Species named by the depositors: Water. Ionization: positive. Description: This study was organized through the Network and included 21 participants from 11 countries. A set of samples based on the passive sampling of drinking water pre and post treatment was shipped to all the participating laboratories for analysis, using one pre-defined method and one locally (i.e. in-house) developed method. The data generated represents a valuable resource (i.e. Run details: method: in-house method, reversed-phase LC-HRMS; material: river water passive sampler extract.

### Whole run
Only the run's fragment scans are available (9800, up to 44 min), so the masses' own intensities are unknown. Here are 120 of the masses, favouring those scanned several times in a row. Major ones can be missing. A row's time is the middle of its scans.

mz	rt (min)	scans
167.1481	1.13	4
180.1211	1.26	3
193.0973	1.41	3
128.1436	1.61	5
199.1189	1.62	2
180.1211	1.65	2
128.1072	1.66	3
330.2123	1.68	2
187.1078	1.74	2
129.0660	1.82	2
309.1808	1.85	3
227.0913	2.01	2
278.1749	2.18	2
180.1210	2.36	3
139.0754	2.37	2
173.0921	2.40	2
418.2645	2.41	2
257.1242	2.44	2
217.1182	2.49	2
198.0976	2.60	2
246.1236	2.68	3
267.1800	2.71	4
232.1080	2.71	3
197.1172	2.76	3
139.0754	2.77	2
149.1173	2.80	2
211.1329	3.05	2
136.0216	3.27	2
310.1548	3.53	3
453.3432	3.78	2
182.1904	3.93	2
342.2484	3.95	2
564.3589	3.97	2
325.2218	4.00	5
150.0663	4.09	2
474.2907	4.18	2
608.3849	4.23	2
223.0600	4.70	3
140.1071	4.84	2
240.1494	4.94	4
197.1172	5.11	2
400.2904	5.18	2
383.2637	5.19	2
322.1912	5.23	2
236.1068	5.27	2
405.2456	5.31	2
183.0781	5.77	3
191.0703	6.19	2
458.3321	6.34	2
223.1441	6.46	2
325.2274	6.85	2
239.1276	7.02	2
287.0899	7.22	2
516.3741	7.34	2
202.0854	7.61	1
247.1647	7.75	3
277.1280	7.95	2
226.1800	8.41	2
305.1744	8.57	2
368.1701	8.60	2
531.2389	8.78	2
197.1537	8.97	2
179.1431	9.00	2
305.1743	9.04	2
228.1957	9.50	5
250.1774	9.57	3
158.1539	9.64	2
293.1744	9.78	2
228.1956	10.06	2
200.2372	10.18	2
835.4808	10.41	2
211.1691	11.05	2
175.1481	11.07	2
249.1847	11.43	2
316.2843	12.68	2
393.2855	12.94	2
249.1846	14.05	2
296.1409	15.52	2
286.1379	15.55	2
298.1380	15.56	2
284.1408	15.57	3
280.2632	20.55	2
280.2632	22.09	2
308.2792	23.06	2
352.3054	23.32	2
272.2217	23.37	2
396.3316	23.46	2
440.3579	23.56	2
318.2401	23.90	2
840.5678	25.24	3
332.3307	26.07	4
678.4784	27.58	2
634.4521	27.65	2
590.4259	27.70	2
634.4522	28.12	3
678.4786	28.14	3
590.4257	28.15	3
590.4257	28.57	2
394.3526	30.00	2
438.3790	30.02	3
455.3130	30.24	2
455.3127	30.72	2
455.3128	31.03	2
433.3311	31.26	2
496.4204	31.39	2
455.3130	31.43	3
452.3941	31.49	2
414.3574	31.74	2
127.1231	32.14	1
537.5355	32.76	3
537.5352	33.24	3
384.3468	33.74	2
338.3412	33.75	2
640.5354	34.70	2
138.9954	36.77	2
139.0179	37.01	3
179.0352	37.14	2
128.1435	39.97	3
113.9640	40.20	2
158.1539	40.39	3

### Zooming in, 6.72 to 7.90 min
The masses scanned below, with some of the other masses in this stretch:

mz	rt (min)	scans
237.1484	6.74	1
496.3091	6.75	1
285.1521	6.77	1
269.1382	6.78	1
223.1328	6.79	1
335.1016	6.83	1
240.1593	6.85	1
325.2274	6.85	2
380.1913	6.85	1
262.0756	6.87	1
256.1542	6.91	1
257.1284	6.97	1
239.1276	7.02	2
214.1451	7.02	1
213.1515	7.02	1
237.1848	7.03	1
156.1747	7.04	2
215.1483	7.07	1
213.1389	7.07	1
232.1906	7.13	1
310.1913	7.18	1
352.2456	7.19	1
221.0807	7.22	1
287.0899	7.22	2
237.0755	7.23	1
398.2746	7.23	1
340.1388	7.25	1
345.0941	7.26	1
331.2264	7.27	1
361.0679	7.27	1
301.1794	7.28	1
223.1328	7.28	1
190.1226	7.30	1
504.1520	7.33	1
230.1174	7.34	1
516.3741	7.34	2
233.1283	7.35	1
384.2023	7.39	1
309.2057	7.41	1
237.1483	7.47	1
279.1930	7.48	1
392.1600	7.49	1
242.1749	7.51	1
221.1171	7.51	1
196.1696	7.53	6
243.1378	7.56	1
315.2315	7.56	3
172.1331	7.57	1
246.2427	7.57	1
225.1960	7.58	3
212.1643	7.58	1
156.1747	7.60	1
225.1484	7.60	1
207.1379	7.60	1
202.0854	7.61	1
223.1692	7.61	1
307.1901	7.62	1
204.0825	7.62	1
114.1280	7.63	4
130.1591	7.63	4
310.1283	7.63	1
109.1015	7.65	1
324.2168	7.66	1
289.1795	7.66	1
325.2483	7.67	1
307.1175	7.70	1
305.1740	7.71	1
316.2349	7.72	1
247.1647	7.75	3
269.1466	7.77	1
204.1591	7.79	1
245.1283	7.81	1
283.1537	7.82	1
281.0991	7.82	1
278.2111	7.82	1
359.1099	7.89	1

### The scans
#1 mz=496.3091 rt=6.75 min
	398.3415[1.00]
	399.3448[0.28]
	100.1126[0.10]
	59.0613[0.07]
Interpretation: Tentative composition C27H46NO5S+. Likely class: Steroids and steroid derivatives.
Peaks:
- 398.3415 = C27H44NO+ loss of H2O4S
- 100.1126 = C6H14N+

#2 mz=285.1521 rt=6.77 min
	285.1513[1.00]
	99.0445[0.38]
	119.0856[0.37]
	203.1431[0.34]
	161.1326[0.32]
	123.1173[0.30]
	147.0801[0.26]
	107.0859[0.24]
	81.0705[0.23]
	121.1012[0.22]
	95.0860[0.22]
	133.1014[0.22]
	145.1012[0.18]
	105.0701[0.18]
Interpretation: C15H25O3S+; most likely C15H24O3S as [M+H]+. No structure assigned.
Peaks:
- 285.1513 = C15H25O3S+ (precursor)
- 203.1431 = C14H19O+
- 161.1326 = C12H17+ loss of C3H8O3S
- 147.0801 = C10H11O+
- 145.1012 = C11H13+
- 133.1014 = C10H13+ loss of C5H12O3S
- 123.1173 = C9H15+ loss of C6H10O3S
- 121.1012 = C9H13+ loss of C6H12O3S
- 119.0856 = C9H11+ loss of C6H14O3S
- 107.0859 = C8H11+ loss of C7H14O3S
- 105.0701 = C8H9+ loss of C7H16O3S
- 99.0445 = C5H7O2+ loss of C10H18OS
- 95.0860 = C7H11+ loss of C8H14O3S
- 81.0705 = C6H9+

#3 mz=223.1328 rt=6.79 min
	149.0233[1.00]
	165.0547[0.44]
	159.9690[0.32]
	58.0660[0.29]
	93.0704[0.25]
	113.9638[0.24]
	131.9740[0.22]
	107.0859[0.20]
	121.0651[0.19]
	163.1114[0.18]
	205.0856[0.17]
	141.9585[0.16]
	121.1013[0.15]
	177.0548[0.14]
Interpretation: C13H19O3+; most likely C13H18O3 as [M+H]+. No structure assigned.

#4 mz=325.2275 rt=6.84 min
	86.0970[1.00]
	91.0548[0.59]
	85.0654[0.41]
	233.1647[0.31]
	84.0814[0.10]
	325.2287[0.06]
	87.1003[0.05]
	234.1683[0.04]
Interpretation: Likely Denatonium, CC[N+](CC)(CC(=O)Nc1c(C)cccc1C)Cc1ccccc1 (C21H29N2O, [M]+). Likely class: Carboxylic acids and derivatives.
Peaks:
- 325.2287 = C21H29N2O+ (precursor)
- 233.1647 = C14H21N2O+ loss of C7H8
- 91.0548 = C7H7+ benzyl/tropylium
- 86.0970 = C5H12N+
- 85.0654 = C5H9O+
- 84.0814 = C5H10N+
Ranked candidates for C21H29N2O [M]+:
- Denatonium, CC[N+](CC)(CC(=O)Nc1c(C)cccc1C)Cc1ccccc1, p=88%
- something else, p=12%

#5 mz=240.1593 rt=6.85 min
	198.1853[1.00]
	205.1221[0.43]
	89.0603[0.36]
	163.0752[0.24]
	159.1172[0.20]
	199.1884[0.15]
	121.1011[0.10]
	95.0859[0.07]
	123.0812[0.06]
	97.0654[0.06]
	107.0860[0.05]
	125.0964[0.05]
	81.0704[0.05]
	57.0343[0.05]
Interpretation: C13H22NO3+; most likely C13H18O3 as [M+NH4]+. No structure assigned.
Peaks:
- 205.1221 = C13H17O2+ loss of H2O + NH3
- 163.0752 = C10H11O2+
- 159.1172 = C12H15+
- 125.0964 = C8H13O+ loss of C5H9NO2
- 123.0812 = C8H11O+ loss of C5H11NO2
- 121.1011 = C9H13+ loss of C4H9NO3
- 107.0860 = C8H11+ loss of C5H11NO3
- 97.0654 = C6H9O+ loss of C7H13NO2
- 95.0859 = C7H11+ loss of C6H11NO3
- 81.0704 = C6H9+ loss of C7H13NO3
- 57.0343 = C3H5O+ loss of C10H17NO2
Ranked candidates for C13H18O3 [M+NH4]+:
- 2-Hydroxyibuprofen, CC(C(=O)O)c1ccc(CC(C)(C)O)cc1, p=26%
- 1-Hydroxyibuprofen, CC(C(=O)O)c1ccc(C(O)C(C)C)cc1, p=3%
- something else, p=71%

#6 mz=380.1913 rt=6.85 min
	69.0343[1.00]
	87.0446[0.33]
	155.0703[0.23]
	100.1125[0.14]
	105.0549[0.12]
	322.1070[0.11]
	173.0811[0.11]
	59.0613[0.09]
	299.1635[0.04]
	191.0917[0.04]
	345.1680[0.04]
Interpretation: Likely CC(O)CC(=O)OC(C)CC(=O)OC(C)CC(=O)OC(C)CC(=O)O (C16H26O9, [M+NH4]+). Likely class: Carboxylic acids and derivatives.
Peaks:
- 191.0917 = C8H15O5+ loss of C8H15NO4
- 173.0811 = C8H13O4+
- 155.0703 = C8H11O3+
- 105.0549 = C4H9O3+
- 87.0446 = C4H7O2+
- 69.0343 = C4H5O+
Ranked candidates for C16H26O9 [M+NH4]+:
- CC(O)CC(=O)OC(C)CC(=O)OC(C)CC(=O)OC(C)CC(=O)O, p=74%
- something else, p=26%

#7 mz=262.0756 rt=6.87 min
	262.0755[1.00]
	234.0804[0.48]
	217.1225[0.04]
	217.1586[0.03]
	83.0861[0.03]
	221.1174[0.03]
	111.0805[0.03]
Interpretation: Precursor loses CO to 234.0804. Small ions: 111.0805 C7H11O+. Formula: undetermined. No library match.

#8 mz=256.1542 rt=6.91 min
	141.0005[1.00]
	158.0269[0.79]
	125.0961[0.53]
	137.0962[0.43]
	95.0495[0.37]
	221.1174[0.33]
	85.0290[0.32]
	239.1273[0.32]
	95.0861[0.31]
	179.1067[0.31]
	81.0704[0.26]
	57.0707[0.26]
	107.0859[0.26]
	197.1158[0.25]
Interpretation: C13H22NO4+; most likely C13H18O4 as [M+NH4]+. No structure assigned.
Peaks:
- 239.1273 = C13H19O4+ loss of NH3
- 221.1174 = C13H17O3+ loss of H2O + NH3
- 179.1067 = C11H15O2+ loss of C2H7NO2
- 137.0962 = C9H13O+ loss of C4H9NO3
- 125.0961 = C8H13O+ loss of C5H9NO3
- 107.0859 = C8H11+ loss of C5H11NO4
- 95.0861 = C7H11+ loss of C6H11NO4
- 95.0495 = C6H7O+ loss of C7H15NO3
- 85.0290 = C4H5O2+ loss of C9H17NO2
- 81.0704 = C6H9+ loss of C7H13NO4
- 57.0707 = C4H9+ loss of C9H13NO4

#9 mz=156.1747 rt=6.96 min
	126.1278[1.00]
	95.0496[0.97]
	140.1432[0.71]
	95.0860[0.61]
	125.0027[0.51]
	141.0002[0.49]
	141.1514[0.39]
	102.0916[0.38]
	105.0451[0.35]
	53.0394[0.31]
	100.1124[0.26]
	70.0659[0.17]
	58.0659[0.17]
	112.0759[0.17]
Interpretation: Tentative composition C10H22N+. Some main peaks are unassigned, so the spectrum may be mixed.

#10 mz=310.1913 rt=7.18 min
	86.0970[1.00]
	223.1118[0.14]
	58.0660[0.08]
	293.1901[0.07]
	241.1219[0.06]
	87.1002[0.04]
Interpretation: Likely Benzydamine, CN(C)CCCOc1nn(Cc2ccccc2)c2ccccc12 (C19H23N3O, [M+H]+).
Peaks:
- 223.1118 = C16H15O+ loss of C3H9N3
- 86.0970 = C5H12N+ from *CCCN(C)C
- 58.0660 = C3H8N+ dimethyliminium
Ranked candidates for C19H23N3O [M+H]+:
- Benzydamine, CN(C)CCCOc1nn(Cc2ccccc2)c2ccccc12, p=89%
- something else, p=11%

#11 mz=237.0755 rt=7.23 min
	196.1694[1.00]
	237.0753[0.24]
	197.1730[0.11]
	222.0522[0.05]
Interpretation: Tentative composition C12H13O5+. The call may need more than this one scan. Some main peaks are unassigned, so the spectrum may be mixed.

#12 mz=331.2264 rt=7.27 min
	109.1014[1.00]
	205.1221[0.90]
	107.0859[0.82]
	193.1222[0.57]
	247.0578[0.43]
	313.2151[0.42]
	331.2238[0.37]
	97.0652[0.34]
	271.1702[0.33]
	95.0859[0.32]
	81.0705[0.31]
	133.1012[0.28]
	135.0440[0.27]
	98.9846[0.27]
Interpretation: C21H31O3+; most likely C21H30O3 as [M+H]+. No structure assigned.
Peaks:
- 331.2238 = C21H31O3+ (precursor)
- 271.1702 = C18H23O2+ loss of C3H8O
- 205.1221 = C13H17O2+ loss of C8H14O
- 193.1222 = C12H17O2+ loss of C9H14O
- 135.0440 = C8H7O2+ loss of C13H24O
- 133.1012 = C10H13+ loss of C11H18O3
- 109.1014 = C8H13+
- 107.0859 = C8H11+
- 97.0652 = C6H9O+
- 95.0859 = C7H11+
- 81.0705 = C6H9+

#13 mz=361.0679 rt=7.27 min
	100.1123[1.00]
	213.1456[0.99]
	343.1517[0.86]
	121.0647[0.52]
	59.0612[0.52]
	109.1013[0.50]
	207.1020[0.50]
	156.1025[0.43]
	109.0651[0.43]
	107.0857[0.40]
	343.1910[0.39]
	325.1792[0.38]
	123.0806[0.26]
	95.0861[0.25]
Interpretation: C16H18KO7+; most likely C16H18O7 as [M+K]+. No structure assigned. Another ion of the same compound would help confirm this.
Peaks:
- 207.1020 = C12H15O3+ loss of C4H3KO4
- 123.0806 = C8H11O+
- 121.0647 = C8H9O+
- 109.1013 = C8H13+
- 109.0651 = C7H9O+
- 107.0857 = C8H11+
- 95.0861 = C7H11+

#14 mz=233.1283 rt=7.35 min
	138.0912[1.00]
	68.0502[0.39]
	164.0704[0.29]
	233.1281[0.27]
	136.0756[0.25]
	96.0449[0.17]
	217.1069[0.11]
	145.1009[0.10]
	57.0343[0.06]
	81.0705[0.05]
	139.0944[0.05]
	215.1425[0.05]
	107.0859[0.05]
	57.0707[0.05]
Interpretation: C13H17N2O2+; most likely C13H16N2O2 as [M+H]+. No structure assigned.
Peaks:
- 233.1281 = C13H17N2O2+ (precursor)
- 164.0704 = C9H10NO2+ loss of C4H7N
- 145.1009 = C11H13+ loss of C2H4N2O2
- 138.0912 = C8H12NO+ loss of C5H5NO
- 136.0756 = C8H10NO+ loss of C5H7NO
- 107.0859 = C8H11+ loss of C5H6N2O2
- 96.0449 = C5H6NO+ loss of C8H11NO
- 81.0705 = C6H9+ loss of C7H8N2O2
- 68.0502 = C4H6N+ loss of C9H11NO2
- 57.0707 = C4H9+ loss of C9H8N2O2
- 57.0343 = C3H5O+ loss of C10H12N2O

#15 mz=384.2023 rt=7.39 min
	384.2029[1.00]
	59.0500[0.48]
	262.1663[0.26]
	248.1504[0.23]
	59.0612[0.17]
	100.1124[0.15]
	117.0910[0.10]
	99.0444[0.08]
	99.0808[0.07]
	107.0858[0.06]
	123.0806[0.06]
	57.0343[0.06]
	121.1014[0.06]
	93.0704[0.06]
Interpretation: Small ions: 123.0806 C8H11O+, 121.1014 C9H13+, 117.0910 C6H13O2+, 107.0858 C8H11+, 100.1124 C6H14N+, 99.0808 C6H11O+, 99.0444 C5H7O2+, 93.0704 C7H9+. Formula: undetermined. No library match.

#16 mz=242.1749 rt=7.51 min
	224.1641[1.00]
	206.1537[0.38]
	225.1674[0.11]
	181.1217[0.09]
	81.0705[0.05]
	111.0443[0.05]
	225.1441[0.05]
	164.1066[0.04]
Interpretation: C13H24NO3+; most likely C13H23NO3 as [M+H]+. No structure assigned.
Peaks:
- 224.1641 = C13H22NO2+ loss of H2O
- 206.1537 = C13H20NO+ loss of 2 H2O
- 181.1217 = C11H17O2+ loss of C2H7NO
- 164.1066 = C10H14NO+
- 111.0443 = C6H7O2+ loss of C7H17NO
- 81.0705 = C6H9+ loss of C7H15NO3

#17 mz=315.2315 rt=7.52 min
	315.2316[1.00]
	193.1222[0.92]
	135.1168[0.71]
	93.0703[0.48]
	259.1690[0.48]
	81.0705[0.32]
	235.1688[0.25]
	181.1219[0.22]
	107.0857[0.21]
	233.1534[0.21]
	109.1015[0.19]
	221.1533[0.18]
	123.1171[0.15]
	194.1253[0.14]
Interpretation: C21H31O2+; most likely C21H30O2 as [M+H]+. No structure assigned.
Peaks:
- 315.2316 = C21H31O2+ (precursor)
- 259.1690 = C17H23O2+ loss of C4H8
- 235.1688 = C15H23O2+ loss of C6H8
- 233.1534 = C15H21O2+ loss of C6H10
- 221.1533 = C14H21O2+ loss of C7H10
- 193.1222 = C12H17O2+ loss of C9H14
- 181.1219 = C11H17O2+ loss of C10H14
- 135.1168 = C10H15+ loss of C11H16O2
- 123.1171 = C9H15+ loss of C12H16O2
- 109.1015 = C8H13+
- 107.0857 = C8H11+
- 93.0703 = C7H9+
- 81.0705 = C6H9+
Ranked candidates for C21H30O2 [M+H]+:
- delta9-Tetrahydrocannabinol, CCCCCc1cc(O)c2c(c1)OC(C)(C)C1CCC(C)=CC21, p=21%
- Cannabidiol, C=C(C)C1CCC(C)=CC1c1c(O)cc(CCCCC)cc1O, p=19%
- Isotetrahydrocannabinol, C=C(C)C1CCC2(C)CC1c1c(O)cc(CCCCC)cc1O2, p=4%
- C=C(C)C1CCC=C(C)C1c1c(O)cc(CCCCC)cc1O, p=4%
- CC=CC1CCC(C)=CC1c1c(O)cc(CCCCC)cc1O, p=4%
- something else, p=48%

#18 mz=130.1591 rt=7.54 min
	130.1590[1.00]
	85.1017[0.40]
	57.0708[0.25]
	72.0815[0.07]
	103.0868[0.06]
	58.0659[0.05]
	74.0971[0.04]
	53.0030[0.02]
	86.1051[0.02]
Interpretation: Composition C8H20N+; not identified further. Likely class: Organonitrogen compounds.
Peaks:
- 130.1590 = C8H20N+ (precursor)
- 85.1017 = C6H13+ loss of C2H7N
- 74.0971 = C4H12N+ loss of C4H8
- 72.0815 = C4H10N+ loss of C4H10
- 58.0659 = C3H8N+ loss of C5H12
- 57.0708 = C4H9+ loss of C4H11N

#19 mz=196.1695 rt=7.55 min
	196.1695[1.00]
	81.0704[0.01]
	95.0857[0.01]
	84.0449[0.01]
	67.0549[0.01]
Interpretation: Composition C12H22NO+; not identified further.
Peaks:
- 196.1695 = C12H22NO+ (precursor)
- 95.0857 = C7H11+ loss of C5H11NO
- 84.0449 = C4H6NO+ loss of C8H16
- 81.0704 = C6H9+ loss of C6H13NO
- 67.0549 = C5H7+ loss of C7H15NO
Ranked candidates for C12H21NO [M+H]+:
- N-prop-2-ynylnonanamide, C#CCNC(=O)CCCCCCCC, p=7%
- CCCCCC=CCC1CCC(=O)N1 (in silico), p=5%
- something else, p=88%

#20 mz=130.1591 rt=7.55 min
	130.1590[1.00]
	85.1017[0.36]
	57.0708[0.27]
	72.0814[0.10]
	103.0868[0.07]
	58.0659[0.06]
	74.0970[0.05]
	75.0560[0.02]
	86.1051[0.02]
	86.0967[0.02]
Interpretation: Composition C8H20N+; not identified further. Likely class: Organonitrogen compounds.
Peaks:
- 130.1590 = C8H20N+ (precursor)
- 86.0967 = C5H12N+ loss of C3H8
- 85.1017 = C6H13+ loss of C2H7N
- 74.0970 = C4H12N+ loss of C4H8
- 72.0814 = C4H10N+ loss of C4H10
- 58.0659 = C3H8N+ loss of C5H12
- 57.0708 = C4H9+ loss of C4H11N

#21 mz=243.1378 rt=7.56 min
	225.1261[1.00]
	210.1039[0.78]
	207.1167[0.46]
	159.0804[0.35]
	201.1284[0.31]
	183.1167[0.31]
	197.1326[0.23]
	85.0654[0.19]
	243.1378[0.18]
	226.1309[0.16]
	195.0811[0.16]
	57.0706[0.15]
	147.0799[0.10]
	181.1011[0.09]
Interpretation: Composition C16H19O2+; not identified further.
Peaks:
- 243.1378 = C16H19O2+ (precursor)
- 210.1039 = C15H14O+•
- 207.1167 = C16H15+ loss of 2 H2O
- 201.1284 = C14H17O+ loss of C2H2O
- 197.1326 = C15H17+ loss of CH2O2
- 195.0811 = C14H11O+
- 183.1167 = C14H15+ loss of C2H4O2
- 181.1011 = C14H13+ loss of C2H6O2
- 159.0804 = C11H11O+ loss of C5H8O
- 147.0799 = C10H11O+ loss of C6H8O
- 85.0654 = C5H9O+ loss of C11H10O
- 57.0706 = C4H9+ loss of C12H10O2

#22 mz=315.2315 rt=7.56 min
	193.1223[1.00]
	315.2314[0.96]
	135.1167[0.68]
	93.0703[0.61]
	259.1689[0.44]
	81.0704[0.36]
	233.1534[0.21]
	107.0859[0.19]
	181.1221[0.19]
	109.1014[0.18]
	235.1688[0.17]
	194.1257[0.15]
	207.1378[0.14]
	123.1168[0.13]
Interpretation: C21H31O2+; most likely C21H30O2 as [M+H]+. No structure assigned.
Peaks:
- 315.2314 = C21H31O2+ (precursor)
- 259.1689 = C17H23O2+ loss of C4H8
- 235.1688 = C15H23O2+ loss of C6H8
- 233.1534 = C15H21O2+ loss of C6H10
- 207.1378 = C13H19O2+ loss of C8H12
- 193.1223 = C12H17O2+ loss of C9H14
- 181.1221 = C11H17O2+ loss of C10H14
- 135.1167 = C10H15+ loss of C11H16O2
- 123.1168 = C9H15+ loss of C12H16O2
- 109.1014 = C8H13+
- 107.0859 = C8H11+
- 93.0703 = C7H9+
- 81.0704 = C6H9+
Ranked candidates for C21H30O2 [M+H]+:
- delta9-Tetrahydrocannabinol, CCCCCc1cc(O)c2c(c1)OC(C)(C)C1CCC(C)=CC21, p=21%
- Cannabidiol, C=C(C)C1CCC(C)=CC1c1c(O)cc(CCCCC)cc1O, p=19%
- Isotetrahydrocannabinol, C=C(C)C1CCC2(C)CC1c1c(O)cc(CCCCC)cc1O2, p=4%
- C=C(C)C1CCC=C(C)C1c1c(O)cc(CCCCC)cc1O, p=4%
- CC=CC1CCC(C)=CC1c1c(O)cc(CCCCC)cc1O, p=4%
- something else, p=48%

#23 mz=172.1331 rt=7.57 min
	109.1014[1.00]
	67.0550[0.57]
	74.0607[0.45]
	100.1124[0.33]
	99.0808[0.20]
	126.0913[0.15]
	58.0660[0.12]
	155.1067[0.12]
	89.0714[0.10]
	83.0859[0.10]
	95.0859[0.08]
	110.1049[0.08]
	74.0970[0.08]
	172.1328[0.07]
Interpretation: Composition C9H18NO2+; not identified further.
Peaks:
- 172.1328 = C9H18NO2+ (precursor)
- 155.1067 = C9H15O2+ loss of NH3
- 109.1014 = C8H13+ loss of CH5NO2
- 99.0808 = C6H11O+ loss of C3H7NO
- 95.0859 = C7H11+ loss of C2H7NO2
- 83.0859 = C6H11+ loss of C3H7NO2
- 67.0550 = C5H7+ loss of C4H11NO2

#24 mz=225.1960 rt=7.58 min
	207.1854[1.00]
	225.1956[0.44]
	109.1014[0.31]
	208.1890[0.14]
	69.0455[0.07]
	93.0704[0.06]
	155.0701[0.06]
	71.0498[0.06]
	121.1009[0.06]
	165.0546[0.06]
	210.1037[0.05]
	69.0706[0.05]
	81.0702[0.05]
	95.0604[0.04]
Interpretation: C13H25N2O+; most likely C13H24N2O as [M+H]+. No structure assigned.
Peaks:
- 225.1956 = C13H25N2O+ (precursor)
- 207.1854 = C13H23N2+ loss of H2O
- 121.1009 = C9H13+ loss of C4H12N2O
- 109.1014 = C8H13+ loss of C5H12N2O
- 95.0604 = C5H7N2+ loss of C8H18O
- 93.0704 = C7H9+ loss of C6H16N2O
- 81.0702 = C6H9+ loss of C7H16N2O
- 71.0498 = C4H7O+ loss of C9H18N2
- 69.0706 = C5H9+ loss of C8H16N2O
- 69.0455 = C3H5N2+ loss of C10H20O

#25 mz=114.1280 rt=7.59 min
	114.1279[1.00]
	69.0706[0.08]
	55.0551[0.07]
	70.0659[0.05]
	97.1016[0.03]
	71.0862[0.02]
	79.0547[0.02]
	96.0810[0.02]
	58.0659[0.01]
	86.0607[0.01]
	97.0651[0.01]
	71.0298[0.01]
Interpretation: C7H16N+; most likely C7H15N as [M+H]+. No structure assigned.
Peaks:
- 114.1279 = C7H16N+ (precursor)
- 97.1016 = C7H13+ loss of NH3
- 71.0862 = C5H11+ loss of C2H5N
- 70.0659 = C4H8N+ loss of C3H8
- 69.0706 = C5H9+ loss of C2H7N
- 58.0659 = C3H8N+ loss of C4H8
- 55.0551 = C4H7+ loss of C3H9N
Ranked candidates for C7H15N [M+H]+:
- Azocane, C1CCCNCCC1, p=10%
- 2,6-Dimethylpiperidine, CC1CCCC(C)N1, p=4%
- hept-6-en-1-amine, C=CCCCCCN, p=3%
- N-ethenyl-3-methylbutan-1-amine, C=CNCCC(C)C, p=3%
- something else, p=80%

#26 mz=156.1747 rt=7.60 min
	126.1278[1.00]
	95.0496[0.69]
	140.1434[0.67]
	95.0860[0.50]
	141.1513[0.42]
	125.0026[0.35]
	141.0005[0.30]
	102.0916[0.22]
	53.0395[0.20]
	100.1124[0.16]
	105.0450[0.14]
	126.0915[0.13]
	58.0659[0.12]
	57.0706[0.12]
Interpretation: Composition C10H22N+; not identified further.
Peaks:
- 140.1434 = C9H18N+ loss of CH4
- 126.1278 = C8H16N+ loss of C2H6
- 100.1124 = C6H14N+ loss of C4H8
- 58.0659 = C3H8N+ loss of C7H14
- 57.0706 = C4H9+ loss of C6H13N
- 53.0395 = C4H5+

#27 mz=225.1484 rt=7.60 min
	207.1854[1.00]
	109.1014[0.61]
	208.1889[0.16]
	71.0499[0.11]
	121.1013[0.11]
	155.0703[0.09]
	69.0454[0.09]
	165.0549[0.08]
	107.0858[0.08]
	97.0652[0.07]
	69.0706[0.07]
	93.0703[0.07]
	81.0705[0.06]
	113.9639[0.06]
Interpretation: C13H21O3+; most likely C13H20O3 as [M+H]+. No structure assigned.

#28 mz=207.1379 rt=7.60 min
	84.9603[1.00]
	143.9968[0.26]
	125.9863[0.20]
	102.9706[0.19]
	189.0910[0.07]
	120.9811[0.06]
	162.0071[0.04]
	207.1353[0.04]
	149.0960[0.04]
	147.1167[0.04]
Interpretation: Tentative composition C13H19O2+. Another ion of the same compound would help confirm this. Some main peaks are unassigned, so the spectrum may be mixed.

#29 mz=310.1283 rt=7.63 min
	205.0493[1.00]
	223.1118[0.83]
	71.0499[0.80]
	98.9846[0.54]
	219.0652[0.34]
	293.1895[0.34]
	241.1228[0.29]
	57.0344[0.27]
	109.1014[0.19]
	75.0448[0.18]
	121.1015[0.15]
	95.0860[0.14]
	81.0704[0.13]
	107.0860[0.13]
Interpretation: C15H20NO6+; most likely C15H16O6 as [M+NH4]+. No structure assigned.
Peaks:
- 219.0652 = C12H11O4+ loss of C3H9NO2
- 205.0493 = C11H9O4+ loss of C4H11NO2
- 121.1015 = C9H13+ loss of C6H7NO6
- 109.1014 = C8H13+
- 107.0860 = C8H11+
- 95.0860 = C7H11+
- 81.0704 = C6H9+
- 75.0448 = C3H7O2+
- 71.0499 = C4H7O+
- 57.0344 = C3H5O+

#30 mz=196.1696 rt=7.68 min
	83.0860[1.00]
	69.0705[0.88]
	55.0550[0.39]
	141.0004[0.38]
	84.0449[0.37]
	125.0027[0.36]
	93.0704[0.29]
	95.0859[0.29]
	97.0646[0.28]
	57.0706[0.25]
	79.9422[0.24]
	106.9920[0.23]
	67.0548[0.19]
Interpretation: Composition C12H22NO+; not identified further.
Peaks:
- 97.0646 = C6H9O+ loss of C6H13N
- 95.0859 = C7H11+ loss of C5H11NO
- 93.0704 = C7H9+ loss of C5H13NO
- 84.0449 = C4H6NO+ loss of C8H16
- 83.0860 = C6H11+ loss of C6H11NO
- 69.0705 = C5H9+ loss of C7H13NO
- 67.0548 = C5H7+ loss of C7H15NO
- 57.0706 = C4H9+ loss of C8H13NO
- 55.0550 = C4H7+ loss of C8H15NO

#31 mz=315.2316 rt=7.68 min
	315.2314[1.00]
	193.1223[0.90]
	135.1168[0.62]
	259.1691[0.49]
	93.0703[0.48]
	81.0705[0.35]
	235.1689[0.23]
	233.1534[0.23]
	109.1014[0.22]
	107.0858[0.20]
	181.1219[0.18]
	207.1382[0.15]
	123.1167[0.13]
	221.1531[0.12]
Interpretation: C21H31O2+; most likely C21H30O2 as [M+H]+. No structure assigned.
Peaks:
- 315.2314 = C21H31O2+ (precursor)
- 259.1691 = C17H23O2+ loss of C4H8
- 235.1689 = C15H23O2+ loss of C6H8
- 233.1534 = C15H21O2+ loss of C6H10
- 221.1531 = C14H21O2+ loss of C7H10
- 207.1382 = C13H19O2+ loss of C8H12
- 193.1223 = C12H17O2+ loss of C9H14
- 181.1219 = C11H17O2+ loss of C10H14
- 135.1168 = C10H15+ loss of C11H16O2
- 123.1167 = C9H15+ loss of C12H16O2
- 109.1014 = C8H13+
- 107.0858 = C8H11+
- 93.0703 = C7H9+
- 81.0705 = C6H9+
Ranked candidates for C21H30O2 [M+H]+:
- delta9-Tetrahydrocannabinol, CCCCCc1cc(O)c2c(c1)OC(C)(C)C1CCC(C)=CC21, p=21%
- Cannabidiol, C=C(C)C1CCC(C)=CC1c1c(O)cc(CCCCC)cc1O, p=19%
- Isotetrahydrocannabinol, C=C(C)C1CCC2(C)CC1c1c(O)cc(CCCCC)cc1O2, p=4%
- C=C(C)C1CCC=C(C)C1c1c(O)cc(CCCCC)cc1O, p=4%
- CC=CC1CCC(C)=CC1c1c(O)cc(CCCCC)cc1O, p=4%
- something else, p=48%

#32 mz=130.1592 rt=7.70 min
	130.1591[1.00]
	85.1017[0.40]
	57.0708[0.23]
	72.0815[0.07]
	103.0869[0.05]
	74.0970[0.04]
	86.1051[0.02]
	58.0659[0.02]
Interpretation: Composition C8H20N+; not identified further. Likely class: Organonitrogen compounds.
Peaks:
- 130.1591 = C8H20N+ (precursor)
- 85.1017 = C6H13+ loss of C2H7N
- 74.0970 = C4H12N+ loss of C4H8
- 72.0815 = C4H10N+ loss of C4H10
- 58.0659 = C3H8N+ loss of C5H12
- 57.0708 = C4H9+ loss of C4H11N

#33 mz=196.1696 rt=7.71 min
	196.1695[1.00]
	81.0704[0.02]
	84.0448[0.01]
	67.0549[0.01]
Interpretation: Composition C12H22NO+; not identified further.
Peaks:
- 196.1695 = C12H22NO+ (precursor)
- 84.0448 = C4H6NO+ loss of C8H16
- 81.0704 = C6H9+ loss of C6H13NO
- 67.0549 = C5H7+ loss of C7H15NO

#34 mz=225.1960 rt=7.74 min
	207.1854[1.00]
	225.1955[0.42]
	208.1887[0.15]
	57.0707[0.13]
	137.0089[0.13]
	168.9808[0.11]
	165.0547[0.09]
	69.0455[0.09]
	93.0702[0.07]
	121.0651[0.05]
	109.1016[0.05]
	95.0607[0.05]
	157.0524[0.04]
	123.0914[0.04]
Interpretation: C13H25N2O+; most likely C13H24N2O as [M+H]+. No structure assigned.
Peaks:
- 225.1955 = C13H25N2O+ (precursor)
- 207.1854 = C13H23N2+ loss of H2O
- 123.0914 = C7H11N2+ loss of C6H14O
- 121.0651 = C8H9O+
- 109.1016 = C8H13+ loss of C5H12N2O
- 95.0607 = C5H7N2+ loss of C8H18O
- 93.0702 = C7H9+ loss of C6H16N2O
- 69.0455 = C3H5N2+ loss of C10H20O
- 57.0707 = C4H9+ loss of C9H16N2O
Ranked candidates for C13H24N2O [M+H]+:
- 1-(1H-imidazol-2-yl)decan-1-ol, CCCCCCCCCC(O)c1ncc[nH]1, p=36%
- 1-(1H-imidazol-2-yl)decan-2-ol, CCCCCCCCC(O)Cc1ncc[nH]1, p=12%
- CCCCCCCCCC(O)c1cnc[nH]1 (in silico), p=4%
- something else, p=48%

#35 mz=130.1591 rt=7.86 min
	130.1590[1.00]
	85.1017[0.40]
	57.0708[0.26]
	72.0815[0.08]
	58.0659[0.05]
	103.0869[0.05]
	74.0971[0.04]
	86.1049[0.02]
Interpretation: Composition C8H20N+; not identified further. Likely class: Organonitrogen compounds.
Peaks:
- 130.1590 = C8H20N+ (precursor)
- 85.1017 = C6H13+ loss of C2H7N
- 74.0971 = C4H12N+ loss of C4H8
- 72.0815 = C4H10N+ loss of C4H10
- 58.0659 = C3H8N+ loss of C5H12
- 57.0708 = C4H9+ loss of C4H11N

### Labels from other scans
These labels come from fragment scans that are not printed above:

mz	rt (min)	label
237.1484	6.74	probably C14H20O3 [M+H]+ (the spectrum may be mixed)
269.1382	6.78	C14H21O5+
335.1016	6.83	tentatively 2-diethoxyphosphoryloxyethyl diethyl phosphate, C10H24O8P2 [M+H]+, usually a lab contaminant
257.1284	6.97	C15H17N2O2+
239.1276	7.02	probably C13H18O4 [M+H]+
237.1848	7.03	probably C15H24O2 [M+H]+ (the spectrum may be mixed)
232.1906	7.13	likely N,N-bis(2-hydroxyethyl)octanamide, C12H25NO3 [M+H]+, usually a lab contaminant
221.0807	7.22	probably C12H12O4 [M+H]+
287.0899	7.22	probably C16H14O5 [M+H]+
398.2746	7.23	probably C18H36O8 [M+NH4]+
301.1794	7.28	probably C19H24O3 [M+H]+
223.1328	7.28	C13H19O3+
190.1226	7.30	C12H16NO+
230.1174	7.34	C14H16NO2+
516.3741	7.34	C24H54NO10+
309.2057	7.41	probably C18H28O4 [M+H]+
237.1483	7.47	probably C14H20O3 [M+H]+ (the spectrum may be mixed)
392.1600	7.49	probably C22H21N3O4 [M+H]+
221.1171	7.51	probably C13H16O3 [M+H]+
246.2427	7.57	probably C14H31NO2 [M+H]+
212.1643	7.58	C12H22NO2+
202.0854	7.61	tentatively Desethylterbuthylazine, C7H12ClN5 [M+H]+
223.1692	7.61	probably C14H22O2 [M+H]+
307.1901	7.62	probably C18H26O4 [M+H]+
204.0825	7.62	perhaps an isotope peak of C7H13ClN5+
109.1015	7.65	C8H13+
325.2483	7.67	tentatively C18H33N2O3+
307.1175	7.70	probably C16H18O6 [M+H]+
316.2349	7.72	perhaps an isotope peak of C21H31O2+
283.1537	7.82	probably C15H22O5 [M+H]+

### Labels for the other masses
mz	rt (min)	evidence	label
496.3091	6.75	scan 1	tentatively C27H46NO5S+
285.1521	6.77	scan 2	probably C15H24O3S [M+H]+
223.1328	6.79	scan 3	probably C13H18O3 [M+H]+
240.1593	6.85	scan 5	probably C13H18O3 [M+NH4]+
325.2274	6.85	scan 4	likely Denatonium, C21H29N2O [M]+, usually a lab contaminant
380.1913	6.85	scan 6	likely CC(O)CC(=O)OC(C)CC(=O)OC(C)CC(=O)OC(C)CC(=O)O, C16H26O9 [M+NH4]+
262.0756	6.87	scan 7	unassigned
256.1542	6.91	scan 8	probably C13H18O4 [M+NH4]+
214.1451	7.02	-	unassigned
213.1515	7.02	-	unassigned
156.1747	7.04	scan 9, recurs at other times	tentatively C10H22N+ (the spectrum may be mixed) (perhaps background, or a peak's tail)
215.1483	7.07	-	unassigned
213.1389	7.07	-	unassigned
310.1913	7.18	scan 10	likely Benzydamine, C19H23N3O [M+H]+
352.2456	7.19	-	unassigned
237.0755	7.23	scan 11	tentatively C12H13O5+ (the spectrum may be mixed)
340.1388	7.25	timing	probably [M+NH4]+ of the molecule that gives 361.0679 (C16H18O7)
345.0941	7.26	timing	probably [M+Na]+ of the molecule that gives 361.0679 (C16H18O7)
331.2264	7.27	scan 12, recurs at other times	probably C21H30O3 [M+H]+ (perhaps background, or a peak's tail)
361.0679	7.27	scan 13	probably C16H18O7 [M+K]+
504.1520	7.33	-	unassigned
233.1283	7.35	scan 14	probably C13H16N2O2 [M+H]+
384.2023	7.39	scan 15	unassigned
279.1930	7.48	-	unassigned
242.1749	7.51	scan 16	probably C13H23NO3 [M+H]+
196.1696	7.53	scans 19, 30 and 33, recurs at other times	C12H22NO+ (perhaps background, or a peak's tail)
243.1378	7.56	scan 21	C16H19O2+
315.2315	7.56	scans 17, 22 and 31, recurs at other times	probably C21H30O2 [M+H]+ (perhaps background, or a peak's tail)
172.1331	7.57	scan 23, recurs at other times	C9H18NO2+ (perhaps background, or a peak's tail)
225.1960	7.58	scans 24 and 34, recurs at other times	probably C13H24N2O [M+H]+ (perhaps background, or a peak's tail)
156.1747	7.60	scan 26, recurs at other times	C10H22N+ (perhaps background, or a peak's tail)
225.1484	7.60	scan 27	probably C13H20O3 [M+H]+
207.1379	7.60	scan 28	tentatively C13H19O2+ (the spectrum may be mixed)
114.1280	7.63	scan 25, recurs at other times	probably C7H15N [M+H]+ (perhaps background, or a peak's tail)
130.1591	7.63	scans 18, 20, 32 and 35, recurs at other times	C8H20N+ (perhaps background, or a peak's tail)
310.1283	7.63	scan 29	probably C15H16O6 [M+NH4]+
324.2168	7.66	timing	probably [M+NH4]+ of the molecule that gives 307.1901 (C18H26O4)
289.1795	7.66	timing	probably [M+H-H2O]+ of the molecule that gives 307.1901 (C18H26O4)
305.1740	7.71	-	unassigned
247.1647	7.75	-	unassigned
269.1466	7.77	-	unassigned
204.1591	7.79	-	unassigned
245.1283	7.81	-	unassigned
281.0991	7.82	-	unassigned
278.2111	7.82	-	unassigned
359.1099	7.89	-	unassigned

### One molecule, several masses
- At 7.27 min, 3 masses probably come from one molecule, C16H18O7: 361.0679 [M+K]+, 345.0941 [M+Na]+ and 340.1388 [M+NH4]+.
- At 7.62 min, 3 masses probably come from one molecule, C18H26O4: 307.1901 [M+H]+, 324.2168 [M+NH4]+ and 289.1795 [M+H-H2O]+.